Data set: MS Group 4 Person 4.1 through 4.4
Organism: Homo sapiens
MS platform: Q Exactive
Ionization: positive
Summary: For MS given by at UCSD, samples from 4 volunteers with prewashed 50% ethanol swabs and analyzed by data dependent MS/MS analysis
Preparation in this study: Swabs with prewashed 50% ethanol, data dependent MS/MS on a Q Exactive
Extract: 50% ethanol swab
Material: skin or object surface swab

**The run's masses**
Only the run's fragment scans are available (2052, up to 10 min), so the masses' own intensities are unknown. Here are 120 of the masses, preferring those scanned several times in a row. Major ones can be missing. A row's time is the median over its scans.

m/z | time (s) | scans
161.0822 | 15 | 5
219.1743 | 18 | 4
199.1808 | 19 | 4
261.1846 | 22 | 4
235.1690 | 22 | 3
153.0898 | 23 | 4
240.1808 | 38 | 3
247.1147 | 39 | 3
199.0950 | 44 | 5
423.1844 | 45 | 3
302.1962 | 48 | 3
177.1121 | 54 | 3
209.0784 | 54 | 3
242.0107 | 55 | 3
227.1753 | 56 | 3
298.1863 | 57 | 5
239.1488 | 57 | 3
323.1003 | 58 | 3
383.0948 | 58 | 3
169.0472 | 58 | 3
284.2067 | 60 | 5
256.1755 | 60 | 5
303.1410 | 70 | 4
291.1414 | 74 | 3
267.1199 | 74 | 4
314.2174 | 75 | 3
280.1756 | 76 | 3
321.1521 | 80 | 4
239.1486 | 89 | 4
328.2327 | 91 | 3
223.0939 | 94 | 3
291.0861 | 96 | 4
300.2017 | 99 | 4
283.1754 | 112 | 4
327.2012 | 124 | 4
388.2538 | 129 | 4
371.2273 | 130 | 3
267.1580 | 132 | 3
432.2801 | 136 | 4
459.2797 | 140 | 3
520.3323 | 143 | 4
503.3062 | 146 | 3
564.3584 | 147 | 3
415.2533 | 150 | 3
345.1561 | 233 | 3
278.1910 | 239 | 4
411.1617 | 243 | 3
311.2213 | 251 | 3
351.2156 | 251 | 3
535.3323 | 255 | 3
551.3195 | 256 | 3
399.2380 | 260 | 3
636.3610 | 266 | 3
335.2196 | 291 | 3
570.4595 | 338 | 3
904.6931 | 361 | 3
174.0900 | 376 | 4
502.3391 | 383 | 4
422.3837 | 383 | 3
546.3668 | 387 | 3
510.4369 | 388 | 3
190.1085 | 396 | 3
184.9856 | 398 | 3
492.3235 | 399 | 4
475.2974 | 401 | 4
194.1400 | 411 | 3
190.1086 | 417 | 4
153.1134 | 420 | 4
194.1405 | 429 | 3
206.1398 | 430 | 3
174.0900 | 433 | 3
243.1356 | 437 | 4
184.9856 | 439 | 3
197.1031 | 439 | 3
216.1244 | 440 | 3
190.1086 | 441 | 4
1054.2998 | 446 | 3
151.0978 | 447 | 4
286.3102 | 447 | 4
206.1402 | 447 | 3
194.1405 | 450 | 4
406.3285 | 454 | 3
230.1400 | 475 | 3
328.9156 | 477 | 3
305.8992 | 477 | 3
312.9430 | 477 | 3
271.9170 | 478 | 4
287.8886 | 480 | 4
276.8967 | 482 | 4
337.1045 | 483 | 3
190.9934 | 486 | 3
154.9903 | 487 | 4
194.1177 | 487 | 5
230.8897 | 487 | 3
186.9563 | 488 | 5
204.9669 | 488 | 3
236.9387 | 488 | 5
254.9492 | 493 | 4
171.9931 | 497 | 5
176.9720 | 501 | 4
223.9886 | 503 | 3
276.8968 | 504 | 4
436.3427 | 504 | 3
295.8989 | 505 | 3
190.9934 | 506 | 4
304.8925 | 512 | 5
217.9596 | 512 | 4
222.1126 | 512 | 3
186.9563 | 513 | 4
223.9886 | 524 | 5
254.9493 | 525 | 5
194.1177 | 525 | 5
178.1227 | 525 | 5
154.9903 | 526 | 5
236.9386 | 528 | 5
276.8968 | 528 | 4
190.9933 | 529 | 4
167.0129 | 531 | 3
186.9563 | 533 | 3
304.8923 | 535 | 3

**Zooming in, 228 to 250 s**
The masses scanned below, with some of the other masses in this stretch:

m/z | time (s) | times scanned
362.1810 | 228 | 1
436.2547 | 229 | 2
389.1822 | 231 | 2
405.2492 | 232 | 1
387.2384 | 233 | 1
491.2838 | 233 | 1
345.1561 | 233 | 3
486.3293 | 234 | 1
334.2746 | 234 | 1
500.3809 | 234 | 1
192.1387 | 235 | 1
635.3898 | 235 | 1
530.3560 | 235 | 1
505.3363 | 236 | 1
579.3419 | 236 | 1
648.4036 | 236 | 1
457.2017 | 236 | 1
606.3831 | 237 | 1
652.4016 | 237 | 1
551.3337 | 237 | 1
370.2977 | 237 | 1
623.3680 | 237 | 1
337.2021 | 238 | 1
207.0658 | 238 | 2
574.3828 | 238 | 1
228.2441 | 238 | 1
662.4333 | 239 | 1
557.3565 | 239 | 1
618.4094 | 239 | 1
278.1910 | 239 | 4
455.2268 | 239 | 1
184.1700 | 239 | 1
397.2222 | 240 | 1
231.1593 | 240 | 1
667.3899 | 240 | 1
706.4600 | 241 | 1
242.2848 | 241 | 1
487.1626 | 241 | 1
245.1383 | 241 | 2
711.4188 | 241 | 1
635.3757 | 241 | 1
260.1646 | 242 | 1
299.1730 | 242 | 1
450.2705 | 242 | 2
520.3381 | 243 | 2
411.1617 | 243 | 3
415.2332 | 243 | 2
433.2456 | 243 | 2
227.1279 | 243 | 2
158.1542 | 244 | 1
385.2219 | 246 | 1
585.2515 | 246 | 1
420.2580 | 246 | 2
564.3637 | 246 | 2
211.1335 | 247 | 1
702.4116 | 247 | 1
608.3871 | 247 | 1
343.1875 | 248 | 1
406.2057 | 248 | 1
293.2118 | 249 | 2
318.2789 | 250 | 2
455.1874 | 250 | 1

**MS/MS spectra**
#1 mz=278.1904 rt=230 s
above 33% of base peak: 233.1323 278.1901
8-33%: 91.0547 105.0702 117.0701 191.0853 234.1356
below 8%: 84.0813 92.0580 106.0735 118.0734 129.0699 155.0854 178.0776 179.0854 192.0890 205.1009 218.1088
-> [M+H]+ of Amitriptyline (C20H23N); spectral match. CN(C)CCC=C1c2ccccc2CCc2ccccc21. Compound class: Dibenzocycloheptenes.
Peak formulas, by exact mass: 278.1901: C20H24N+ (precursor); 233.1323: C18H17+ (loss of C2H7N); 218.1088: C17H14+•; 205.1009: C16H13+ (*C=C1c2ccccc2CCc2ccccc21); 191.0853: C15H11+ (loss of C5H13N); 179.0854: C14H11+ (loss of C6H13N); 155.0854: C12H11+; 129.0699: C10H9+; 117.0701: C9H9+; 105.0702: C8H9+; 91.0547: C7H7+ benzyl/tropylium; 84.0813: C5H10N+

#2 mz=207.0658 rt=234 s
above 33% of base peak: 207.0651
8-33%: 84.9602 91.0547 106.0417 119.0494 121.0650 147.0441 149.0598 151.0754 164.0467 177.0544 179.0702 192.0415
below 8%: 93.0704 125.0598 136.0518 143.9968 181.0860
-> Composition C11H11O4+; not identified further. Confidence 1.00.
Chance of each structure: 4-(hydroxymethyl)-5,7-dimethoxy-3H-2-benzofuran-1-one, COc1cc(OC)c2c(c1CO)COC2=O as [M+H-H2O]+ 7%; 5,7-dimethoxy-1-benzofuran-2-carbaldehyde, COc1cc(OC)c2oc(C=O)cc2c1 as [M+H]+ 4%; none of these 89%
Peak formulas, by exact mass: 207.0651: C11H11O4+ (precursor); 192.0415: C10H8O4+•; 179.0702: C10H11O3+ (loss of CO); 177.0544: C10H9O3+ (loss of CH2O); 164.0467: C9H8O3+•; 151.0754: C9H11O2+ (loss of C2O2); 149.0598: C9H9O2+ (loss of C2H2O2); 147.0441: C9H7O2+ (loss of C2H4O2); 136.0518: C8H8O2+•; 125.0598: C7H9O2+ (loss of C4H2O2); 121.0650: C8H9O+ (loss of C3H2O3); 119.0494: C8H7O+ (loss of C3H4O3); 106.0417: C7H6O+•; 93.0704: C7H9+; 91.0547: C7H7+

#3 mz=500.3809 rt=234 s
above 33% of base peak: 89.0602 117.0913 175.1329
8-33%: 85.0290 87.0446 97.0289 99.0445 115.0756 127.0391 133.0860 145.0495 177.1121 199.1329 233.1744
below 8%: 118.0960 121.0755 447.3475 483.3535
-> Tentatively PPG (8), CC(O)COC(C)COC(C)COC(C)COC(C)COC(C)COC(C)COC(C)CO or a related isomer (C24H50O9, [M+NH4]+). Confidence 0.54. Likely class: Organooxygen compounds.
Chance of each structure for C24H50O9 [M+NH4]+: PPG (8), CC(O)COC(C)COC(C)COC(C)COC(C)COC(C)COC(C)COC(C)CO 18%; OCCCOCCCOCCCOCCCOCCCOCCCOCCCOCCCO 4%; none of these 78%
Peak formulas, by exact mass: 483.3535: C24H51O9+ (loss of NH3); 233.1744: C12H25O4+; 199.1329: C11H19O3+; 175.1329: C9H19O3+; 145.0495: C6H9O4+; 127.0391: C6H7O3+; 117.0913: C6H13O2+; 115.0756: C6H11O2+; 99.0445: C5H7O2+; 97.0289: C5H5O2+; 89.0602: C4H9O2+; 87.0446: C4H7O2+; 85.0290: C4H5O2+

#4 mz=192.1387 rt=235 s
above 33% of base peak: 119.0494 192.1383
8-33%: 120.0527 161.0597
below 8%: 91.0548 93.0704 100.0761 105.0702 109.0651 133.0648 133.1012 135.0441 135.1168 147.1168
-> Composition C12H18NO+; not identified further. Confidence 1.00.
Peak formulas, by exact mass: 192.1383: C12H18NO+ (precursor); 133.0648: C9H9O+ (loss of C3H9N); 119.0494: C8H7O+ (loss of C4H11N); 105.0702: C8H9+ (loss of C4H9NO); 100.0761: C5H10NO+ (loss of C7H8)

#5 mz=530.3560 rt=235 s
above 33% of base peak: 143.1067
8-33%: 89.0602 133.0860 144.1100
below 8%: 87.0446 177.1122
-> [M+NH4]+ of C24H48O11; best candidate, uncertain: CCCCCC(=O)OCCOCCOCCOCCOCCOCCOCCOCCOCCO. Confidence 0.68.
Chance of each structure for C24H48O11 [M+NH4]+: CCCCCC(=O)OCCOCCOCCOCCOCCOCCOCCOCCOCCO 68%; none of these 32%
Peak formulas, by exact mass: 143.1067: C8H15O2+; 89.0602: C4H9O2+

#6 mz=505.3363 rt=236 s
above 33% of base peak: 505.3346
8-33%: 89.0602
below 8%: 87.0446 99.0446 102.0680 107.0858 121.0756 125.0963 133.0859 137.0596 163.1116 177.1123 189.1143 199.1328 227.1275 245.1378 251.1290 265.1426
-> Appears at about the same time as scan 3, and the two masses fit one molecule, C24H50O9, as [M+NH4]+ there and [M+Na]+ here. Tentatively PPG (8), CC(O)COC(C)COC(C)COC(C)COC(C)COC(C)COC(C)COC(C)CO or a related isomer (C24H50O9, [M+Na]+). Confidence 0.52. Likely class: Organooxygen compounds. Another ion of the same compound would help confirm this.
Peak formulas, by exact mass: 505.3346: C24H50NaO9+ (precursor); 251.1290: C14H19O4+; 227.1275: C12H19O4+; 199.1328: C11H19O3+; 163.1116: C11H15O+; 137.0596: C8H9O2+; 125.0963: C8H13O+; 107.0858: C8H11+; 99.0446: C5H7O2+; 89.0602: C4H9O2+; 87.0446: C4H7O2+

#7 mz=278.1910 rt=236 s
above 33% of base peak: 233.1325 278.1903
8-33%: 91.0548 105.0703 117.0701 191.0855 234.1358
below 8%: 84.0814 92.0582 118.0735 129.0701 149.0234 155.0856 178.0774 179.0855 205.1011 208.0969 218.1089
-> Composition C20H24N+; not identified further. Confidence 1.00. Likely class: Dibenzocycloheptenes.
Peak formulas, by exact mass: 278.1903: C20H24N+ (precursor); 233.1325: C18H17+ (loss of C2H7N); 218.1089: C17H14+•; 205.1011: C16H13+ (loss of C4H11N); 191.0855: C15H11+ (loss of C5H13N); 179.0855: C14H11+ (loss of C6H13N); 155.0856: C12H11+; 129.0701: C10H9+; 117.0701: C9H9+; 105.0703: C8H9+; 91.0548: C7H7+; 84.0814: C5H10N+

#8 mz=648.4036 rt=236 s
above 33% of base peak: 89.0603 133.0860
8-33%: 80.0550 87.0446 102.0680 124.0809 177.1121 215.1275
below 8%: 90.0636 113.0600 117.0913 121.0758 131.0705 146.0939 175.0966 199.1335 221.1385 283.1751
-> By mass alone: 121.0758 C7H9N2+, 89.0603 C4H9O2+, 87.0446 C4H7O2+. Often a marker: 89.0603 (polyethylene glycol unit); isomers are possible.

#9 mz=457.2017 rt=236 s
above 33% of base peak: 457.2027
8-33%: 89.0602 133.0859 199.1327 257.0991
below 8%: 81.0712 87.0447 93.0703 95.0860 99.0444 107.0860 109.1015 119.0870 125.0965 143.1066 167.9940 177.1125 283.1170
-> Tentative formulas, best first: C17H33N2O12+, score 0.15. By mass alone: 109.1015 C8H13+, 107.0860 C8H11+, 95.0860 C7H11+, 93.0703 C7H9+, 89.0602 C4H9O2+, 87.0447 C4H7O2+. Often a marker: 89.0602 (polyethylene glycol unit); isomers are possible.

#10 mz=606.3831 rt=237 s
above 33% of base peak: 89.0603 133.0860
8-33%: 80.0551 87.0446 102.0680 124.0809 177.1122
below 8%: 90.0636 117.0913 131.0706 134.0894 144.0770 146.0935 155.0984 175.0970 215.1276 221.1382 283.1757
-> By mass alone: 89.0603 C4H9O2+, 87.0446 C4H7O2+. Often a marker: 89.0603 (polyethylene glycol unit); isomers are possible.

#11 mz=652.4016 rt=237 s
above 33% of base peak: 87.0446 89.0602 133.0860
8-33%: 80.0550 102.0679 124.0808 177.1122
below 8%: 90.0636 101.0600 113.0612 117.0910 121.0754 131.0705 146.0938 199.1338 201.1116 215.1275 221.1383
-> Ion formula probably C35H58NO10+. The call may need more than this one scan. Confidence 0.76.
Peak formulas, by exact mass: 215.1275: C11H19O4+; 199.1338: C11H19O3+; 131.0705: C6H11O3+; 87.0446: C4H7O2+

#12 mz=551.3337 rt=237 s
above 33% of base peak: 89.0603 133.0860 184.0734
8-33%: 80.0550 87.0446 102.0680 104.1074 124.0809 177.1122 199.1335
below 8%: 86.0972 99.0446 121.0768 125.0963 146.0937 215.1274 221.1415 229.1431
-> By mass alone: 104.1074 C5H14NO+, 99.0446 C5H7O2+, 89.0603 C4H9O2+, 87.0446 C4H7O2+, 86.0972 C5H12N+. Often a marker: 104.1074 (choline), 89.0603 (polyethylene glycol unit); isomers are possible.

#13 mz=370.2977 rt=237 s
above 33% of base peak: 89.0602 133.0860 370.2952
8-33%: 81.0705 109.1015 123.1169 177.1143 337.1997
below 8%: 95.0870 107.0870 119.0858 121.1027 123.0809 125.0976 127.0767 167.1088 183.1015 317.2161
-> Ion formula probably C21H40NO4+. This scan alone may not settle the call. Confidence 0.76.
Peak formulas, by exact mass: 370.2952: C21H40NO4+ (precursor); 183.1015: C10H15O3+; 127.0767: C7H11O2+; 123.1169: C9H15+; 123.0809: C8H11O+; 119.0858: C9H11+; 109.1015: C8H13+; 81.0705: C6H9+

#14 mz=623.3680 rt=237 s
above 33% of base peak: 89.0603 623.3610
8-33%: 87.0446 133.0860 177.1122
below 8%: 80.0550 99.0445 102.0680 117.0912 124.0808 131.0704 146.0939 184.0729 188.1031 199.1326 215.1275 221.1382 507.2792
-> By mass alone: 89.0603 C4H9O2+, 87.0446 C4H7O2+. Often a marker: 89.0603 (polyethylene glycol unit); isomers are possible.

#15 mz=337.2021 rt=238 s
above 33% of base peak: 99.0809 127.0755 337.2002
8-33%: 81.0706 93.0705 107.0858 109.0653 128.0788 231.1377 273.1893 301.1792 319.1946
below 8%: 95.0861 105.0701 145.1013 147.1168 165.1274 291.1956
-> C19H29O5+; most likely C19H28O5 as [M+H]+. No structure assigned. Confidence 0.75.
Peak formulas, by exact mass: 337.2002: C19H29O5+ (precursor); 301.1792: C19H25O3+ (loss of 2 H2O); 291.1956: C18H27O3+ (loss of CH2O2); 231.1377: C15H19O2+; 165.1274: C11H17O+; 147.1168: C11H15+; 145.1013: C11H13+; 127.0755: C7H11O2+; 109.0653: C7H9O+; 107.0858: C8H11+; 105.0701: C8H9+; 99.0809: C6H11O+; 95.0861: C7H11+; 93.0705: C7H9+; 81.0706: C6H9+

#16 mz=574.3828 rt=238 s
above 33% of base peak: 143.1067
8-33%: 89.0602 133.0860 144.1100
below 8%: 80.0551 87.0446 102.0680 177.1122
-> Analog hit: undecaethylene glycol | OCCOCCOCCOCCOCCOCCOCCOCCOCCOCCOCCO | [M+NH4]+ | delta +54.0470 | +C4H6. So [M+NH4]+ of C26H52O12. The formula is firmer than the structure.
Peak formulas, by exact mass: 143.1067: C8H15O2+; 89.0602: C4H9O2+; 87.0446: C4H7O2+

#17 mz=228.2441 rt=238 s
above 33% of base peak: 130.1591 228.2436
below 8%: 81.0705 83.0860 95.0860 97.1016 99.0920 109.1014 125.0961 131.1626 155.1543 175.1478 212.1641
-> Tentative formulas, best first: C13H30N3+, score 0.28. By mass alone: 130.1591 C8H20N+.

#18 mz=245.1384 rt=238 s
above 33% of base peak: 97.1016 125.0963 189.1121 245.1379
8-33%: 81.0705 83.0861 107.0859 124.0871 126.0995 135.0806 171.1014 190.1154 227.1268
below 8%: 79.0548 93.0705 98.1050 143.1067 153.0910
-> Composition C12H21O5+; not identified further. Confidence 0.99.
Peak formulas, by exact mass: 245.1379: C12H21O5+ (precursor); 227.1268: C12H19O4+ (loss of H2O); 189.1121: C9H17O4+ (loss of C3H4O); 171.1014: C9H15O3+ (loss of C3H6O2); 153.0910: C9H13O2+ (loss of C3H8O3); 143.1067: C8H15O2+; 135.0806: C9H11O+; 125.0963: C8H13O+; 107.0859: C8H11+; 97.1016: C7H13+; 93.0705: C7H9+; 83.0861: C6H11+; 81.0705: C6H9+; 79.0548: C6H7+

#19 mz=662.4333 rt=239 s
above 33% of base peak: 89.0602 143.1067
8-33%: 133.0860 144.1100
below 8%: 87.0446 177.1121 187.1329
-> Likely CCCCCC(=O)OCCOCCOCCOCCOCCOCCOCCOCCOCCOCCOCCOCCO (C30H60O14, [M+NH4]+). Confidence 0.74. Likely class: Fatty Acyls.
Chance of each structure for C30H60O14 [M+NH4]+: CCCCCC(=O)OCCOCCOCCOCCOCCOCCOCCOCCOCCOCCOCCOCCO 74%; none of these 26%
Peak formulas, by exact mass: 143.1067: C8H15O2+ (*CCOC(=O)CCCCC); 89.0602: C4H9O2+ (*CCOCCO); 87.0446: C4H7O2+

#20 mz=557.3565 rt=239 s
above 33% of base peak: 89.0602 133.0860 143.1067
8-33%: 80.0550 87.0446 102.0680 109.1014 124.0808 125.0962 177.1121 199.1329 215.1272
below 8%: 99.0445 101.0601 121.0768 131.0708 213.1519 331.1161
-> Appears at about the same time as scan 16, and together they fit one molecule, C26H52O12, as [M+NH4]+ there and [M+H]+ here. That would make the ion C26H53O12+.
Chance of each structure for C26H52O12 [M+H]+: CCCCCC(=O)OCCOCCOCCOCCOCCOCCOCCOCCOCCOCCO 29%; none of these 71%
Peak formulas, by exact mass: 215.1272: C11H19O4+; 199.1329: C11H19O3+; 143.1067: C8H15O2+; 131.0708: C6H11O3+; 125.0962: C8H13O+; 109.1014: C8H13+; 101.0601: C5H9O2+; 99.0445: C5H7O2+; 89.0602: C4H9O2+; 87.0446: C4H7O2+

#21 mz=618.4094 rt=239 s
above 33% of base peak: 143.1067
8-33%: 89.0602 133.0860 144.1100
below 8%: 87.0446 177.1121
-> Likely CCCCCC(=O)OCCOCCOCCOCCOCCOCCOCCOCCOCCOCCOCCO (C28H56O13, [M+NH4]+). Confidence 0.72.
Chance of each structure for C28H56O13 [M+NH4]+: CCCCCC(=O)OCCOCCOCCOCCOCCOCCOCCOCCOCCOCCOCCO 72%; CCC(C)(C)C(=O)OCCOCCOCCOCCOCCOCCOCCOCCOCCOCCOCCO 3%; none of these 25%
Peak formulas, by exact mass: 143.1067: C8H15O2+ (*CCOC(=O)CCCCC); 89.0602: C4H9O2+ (*CCOCCO); 87.0446: C4H7O2+

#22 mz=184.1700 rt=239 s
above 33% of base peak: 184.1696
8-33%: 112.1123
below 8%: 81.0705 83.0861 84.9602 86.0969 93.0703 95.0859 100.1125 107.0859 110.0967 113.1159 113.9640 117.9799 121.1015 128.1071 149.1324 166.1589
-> C11H22NO+; most likely C11H21NO as [M+H]+. No structure assigned. Confidence 0.91.
Peak formulas, by exact mass: 184.1696: C11H22NO+ (precursor); 166.1589: C11H20N+ (loss of H2O); 149.1324: C11H17+ (loss of H2O + NH3); 128.1071: C7H14NO+ (loss of C4H8); 121.1015: C9H13+; 112.1123: C7H14N+ (loss of C4H8O); 110.0967: C7H12N+ (loss of C4H10O); 107.0859: C8H11+; 100.1125: C6H14N+ (loss of C5H8O); 95.0859: C7H11+ (loss of C4H11NO); 93.0703: C7H9+; 86.0969: C5H12N+ (loss of C6H10O); 83.0861: C6H11+; 81.0705: C6H9+

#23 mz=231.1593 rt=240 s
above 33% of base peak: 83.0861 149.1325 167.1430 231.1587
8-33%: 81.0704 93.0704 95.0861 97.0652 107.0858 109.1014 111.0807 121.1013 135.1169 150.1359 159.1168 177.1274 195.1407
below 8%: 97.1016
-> Level 2: Dodecanedioic acid | C12H22O4 | [M+H]+ | O=C(O)CCCCCCCCCCC(=O)O Branching and double-bond position are not determined by this spectrum. (Fatty Acyls).
Peak formulas, by exact mass: 231.1587: C12H23O4+ (precursor); 177.1274: C12H17O+ (loss of 3 H2O); 167.1430: C11H19O+ (loss of CH2O2 + H2O); 159.1168: C12H15+; 149.1325: C11H17+; 135.1169: C10H15+; 121.1013: C9H13+; 111.0807: C7H11O+; 109.1014: C8H13+; 107.0858: C8H11+; 97.1016: C7H13+; 97.0652: C6H9O+; 95.0861: C7H11+; 93.0704: C7H9+; 83.0861: C6H11+; 81.0704: C6H9+

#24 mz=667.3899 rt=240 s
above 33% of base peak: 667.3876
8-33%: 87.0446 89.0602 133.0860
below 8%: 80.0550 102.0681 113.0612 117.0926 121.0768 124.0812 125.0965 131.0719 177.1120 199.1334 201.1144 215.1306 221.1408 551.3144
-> Comes out with scan 19, and the two masses fit one molecule, C30H60O14, as [M+NH4]+ there and [M+Na]+ here. [M+Na]+ of C30H60O14; best candidate, uncertain: CCCCCC(=O)OCCOCCOCCOCCOCCOCCOCCOCCOCCOCCOCCOCCO. Confidence 0.68. Likely class: Fatty Acyls. Another ion of the same compound would help confirm this.
Peak formulas, by exact mass: 667.3876: C30H60NaO14+ (precursor); 199.1334: C11H19O3+; 125.0965: C8H13O+; 89.0602: C4H9O2+; 87.0446: C4H7O2+

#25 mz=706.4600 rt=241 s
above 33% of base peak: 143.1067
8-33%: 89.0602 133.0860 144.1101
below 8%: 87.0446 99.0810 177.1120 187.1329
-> C32H68NO15+; most likely C32H64O15 as [M+NH4]+. No structure assigned. Confidence 0.99.
Chance of each structure for C32H64O15 [M+NH4]+: CCCCCC(=O)OCCOCCOCCOCCOCCOCCOCCOCCOCCOCCOCCOCCOCCO (in silico) 18%; none of these 82%
Peak formulas, by exact mass: 143.1067: C8H15O2+; 89.0602: C4H9O2+; 87.0446: C4H7O2+

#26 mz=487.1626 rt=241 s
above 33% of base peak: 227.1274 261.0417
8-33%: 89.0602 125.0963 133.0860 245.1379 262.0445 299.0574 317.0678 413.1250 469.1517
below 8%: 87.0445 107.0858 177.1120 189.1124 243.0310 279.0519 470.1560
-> Tentative formulas, best first: C22H31O10S+, score 0.38. Losses from the precursor: H2O to 469.1517. By mass alone: 107.0858 C8H11+, 89.0602 C4H9O2+, 87.0445 C4H7O2+. Often a marker: 89.0602 (polyethylene glycol unit); isomers are possible.

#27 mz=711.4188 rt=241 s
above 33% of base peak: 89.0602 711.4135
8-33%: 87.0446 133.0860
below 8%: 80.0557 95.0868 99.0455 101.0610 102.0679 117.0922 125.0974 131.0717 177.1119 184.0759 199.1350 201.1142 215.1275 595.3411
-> Elutes with scan 25, and the two masses fit one molecule, C32H64O15, as [M+NH4]+ there and [M+Na]+ here. So this ion is probably C32H64NaO15+.
Peak formulas, by exact mass: 711.4135: C32H64NaO15+ (precursor); 215.1275: C11H19O4+; 125.0974: C8H13O+; 117.0922: C6H13O2+; 101.0610: C5H9O2+; 89.0602: C4H9O2+; 87.0446: C4H7O2+

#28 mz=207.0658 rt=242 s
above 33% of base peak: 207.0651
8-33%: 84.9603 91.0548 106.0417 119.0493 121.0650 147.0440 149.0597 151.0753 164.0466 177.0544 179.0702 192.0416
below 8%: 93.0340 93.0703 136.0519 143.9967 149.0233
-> C11H11O4+; most likely C11H10O4 as [M+H]+. No structure assigned. Confidence 0.95.
Peak formulas, by exact mass: 207.0651: C11H11O4+ (precursor); 192.0416: C10H8O4+•; 179.0702: C10H11O3+ (loss of CO); 177.0544: C10H9O3+ (loss of CH2O); 164.0466: C9H8O3+•; 151.0753: C9H11O2+ (loss of C2O2); 149.0597: C9H9O2+ (loss of C2H2O2); 149.0233: C8H5O3+ (loss of C3H6O); 147.0440: C9H7O2+ (loss of C2H4O2); 136.0519: C8H8O2+•; 121.0650: C8H9O+ (loss of C3H2O3); 119.0493: C8H7O+ (loss of C3H4O3); 106.0417: C7H6O+•; 93.0703: C7H9+; 93.0340: C6H5O+; 91.0548: C7H7+

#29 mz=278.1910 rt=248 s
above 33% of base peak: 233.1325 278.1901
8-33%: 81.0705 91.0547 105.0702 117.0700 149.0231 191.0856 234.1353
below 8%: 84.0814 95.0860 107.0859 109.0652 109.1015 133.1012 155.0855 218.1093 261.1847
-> Composition C20H24N+; not identified further. Confidence 1.00. Likely class: Dibenzocycloheptenes.
Peak formulas, by exact mass: 278.1901: C20H24N+ (precursor); 233.1325: C18H17+ (loss of C2H7N); 218.1093: C17H14+•; 191.0856: C15H11+ (loss of C5H13N); 155.0855: C12H11+; 117.0700: C9H9+; 109.1015: C8H13+; 107.0859: C8H11+; 105.0702: C8H9+; 95.0860: C7H11+; 91.0547: C7H7+; 84.0814: C5H10N+; 81.0705: C6H9+

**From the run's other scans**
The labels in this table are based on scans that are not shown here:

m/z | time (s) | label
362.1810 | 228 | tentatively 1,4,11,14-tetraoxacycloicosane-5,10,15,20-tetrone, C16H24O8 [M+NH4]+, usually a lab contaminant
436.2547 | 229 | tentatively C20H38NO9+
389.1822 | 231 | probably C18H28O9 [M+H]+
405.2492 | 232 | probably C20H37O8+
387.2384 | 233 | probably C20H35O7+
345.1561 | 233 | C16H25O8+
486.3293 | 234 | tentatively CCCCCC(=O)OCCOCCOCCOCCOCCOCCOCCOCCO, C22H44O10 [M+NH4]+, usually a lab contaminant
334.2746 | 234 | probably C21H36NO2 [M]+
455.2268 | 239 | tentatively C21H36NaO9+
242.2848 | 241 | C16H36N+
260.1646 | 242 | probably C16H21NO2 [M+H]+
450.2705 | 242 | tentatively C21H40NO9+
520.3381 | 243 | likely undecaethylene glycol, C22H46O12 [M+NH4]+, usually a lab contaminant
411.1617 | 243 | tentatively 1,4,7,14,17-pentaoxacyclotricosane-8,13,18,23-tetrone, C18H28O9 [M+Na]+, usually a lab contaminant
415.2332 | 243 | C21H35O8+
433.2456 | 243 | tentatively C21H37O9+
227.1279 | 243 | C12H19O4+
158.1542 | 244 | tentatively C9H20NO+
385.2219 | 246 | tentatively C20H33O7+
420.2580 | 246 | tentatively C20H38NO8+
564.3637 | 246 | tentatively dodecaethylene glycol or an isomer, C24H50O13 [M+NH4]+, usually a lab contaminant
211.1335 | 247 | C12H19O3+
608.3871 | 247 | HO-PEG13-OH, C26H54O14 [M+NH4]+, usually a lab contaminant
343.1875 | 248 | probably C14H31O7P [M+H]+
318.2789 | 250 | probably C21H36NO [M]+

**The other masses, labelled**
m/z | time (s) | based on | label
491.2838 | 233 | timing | probably [M+Na]+ of the molecule that gives 486.3293 (tentatively CCCCCC(=O)OCCOCCOCCOCCOCCOCCOCCOCCO), usually a lab contaminant
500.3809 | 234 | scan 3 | tentatively PPG (8) or an isomer, C24H50O9 [M+NH4]+, usually a lab contaminant
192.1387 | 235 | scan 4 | C12H18NO+
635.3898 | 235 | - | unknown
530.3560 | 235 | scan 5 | tentatively CCCCCC(=O)OCCOCCOCCOCCOCCOCCOCCOCCOCCO, C24H48O11 [M+NH4]+, usually a lab contaminant
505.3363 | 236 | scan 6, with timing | probably [M+Na]+ of the molecule that gives 500.3809 (tentatively PPG (8) or an isomer), usually a lab contaminant
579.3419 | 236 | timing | probably [M+Na]+ of the molecule that gives 557.3565 (C26H52O12)
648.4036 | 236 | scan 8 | unknown
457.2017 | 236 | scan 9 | unknown
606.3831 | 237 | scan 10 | unknown
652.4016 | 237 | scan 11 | tentatively C35H58NO10+
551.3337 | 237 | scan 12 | unknown
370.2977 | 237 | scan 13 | tentatively C21H40NO4+
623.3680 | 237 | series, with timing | probably [M+Na]+ of the molecule that gives 618.4094 (likely CCCCCC(=O)OCCOCCOCCOCCOCCOCCOCCOCCOCCOCCOCCO), usually a lab contaminant
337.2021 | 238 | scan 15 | probably C19H28O5 [M+H]+
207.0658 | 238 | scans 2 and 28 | probably C11H10O4 [M+H]+
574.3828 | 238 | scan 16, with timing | probably [M+NH4]+ of the molecule that gives 557.3565 (C26H52O12)
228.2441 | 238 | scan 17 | unknown
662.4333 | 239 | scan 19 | likely CCCCCC(=O)OCCOCCOCCOCCOCCOCCOCCOCCOCCOCCOCCOCCO, C30H60O14 [M+NH4]+, usually a lab contaminant
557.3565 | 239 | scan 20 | probably C26H52O12 [M+H]+
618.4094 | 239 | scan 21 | likely CCCCCC(=O)OCCOCCOCCOCCOCCOCCOCCOCCOCCOCCOCCO, C28H56O13 [M+NH4]+, usually a lab contaminant
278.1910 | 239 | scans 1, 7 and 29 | putatively Amitriptyline, C20H23N [M+H]+
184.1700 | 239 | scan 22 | probably C11H21NO [M+H]+
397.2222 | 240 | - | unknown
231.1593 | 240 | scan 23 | putatively Dodecanedioic acid or an isomer, C12H22O4 [M+H]+
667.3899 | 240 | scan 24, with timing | probably [M+Na]+ of the molecule that gives 662.4333 (C30H60O14), usually a lab contaminant
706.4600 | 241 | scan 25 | probably C32H64O15 [M+NH4]+, in a PEG-type series, so probably a contaminant
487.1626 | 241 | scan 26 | unknown
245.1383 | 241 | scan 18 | C12H21O5+
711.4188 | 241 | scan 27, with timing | probably [M+Na]+ of the molecule that gives 706.4600 (C32H64O15), in a PEG-type series, so probably a contaminant
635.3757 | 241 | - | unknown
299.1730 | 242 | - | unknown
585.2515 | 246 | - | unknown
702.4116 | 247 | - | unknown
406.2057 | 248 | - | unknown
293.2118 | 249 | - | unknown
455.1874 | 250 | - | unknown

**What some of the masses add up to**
- At 234 s, 2 masses probably come from one molecule, tentatively CCCCCC(=O)OCCOCCOCCOCCOCCOCCOCCOCCO (C22H44O10), usually a lab contaminant: 486.3293 [M+NH4]+ and 491.2838 [M+Na]+.
- At 234 s, 2 masses probably come from one molecule, tentatively PPG (8) or an isomer (C24H50O9), usually a lab contaminant: 500.3809 [M+NH4]+ and 505.3363 [M+Na]+.
- At 239 s, 2 masses probably come from one molecule, likely CCCCCC(=O)OCCOCCOCCOCCOCCOCCOCCOCCOCCOCCOCCOCCO (C30H60O14), usually a lab contaminant: 662.4333 [M+NH4]+ and 667.3899 [M+Na]+.
- At 239 s, 3 masses probably come from one molecule, C26H52O12: 557.3565 [M+H]+, 579.3419 [M+Na]+ and 574.3828 [M+NH4]+.
- At 239 s, 2 masses probably come from one molecule, likely CCCCCC(=O)OCCOCCOCCOCCOCCOCCOCCOCCOCCOCCOCCO (C28H56O13), usually a lab contaminant: 618.4094 [M+NH4]+ and 623.3680 [M+Na]+.
- At 241 s, 2 masses probably come from one molecule, C32H64O15, in a PEG-type series, so probably a contaminant: 706.4600 [M+NH4]+ and 711.4188 [M+Na]+.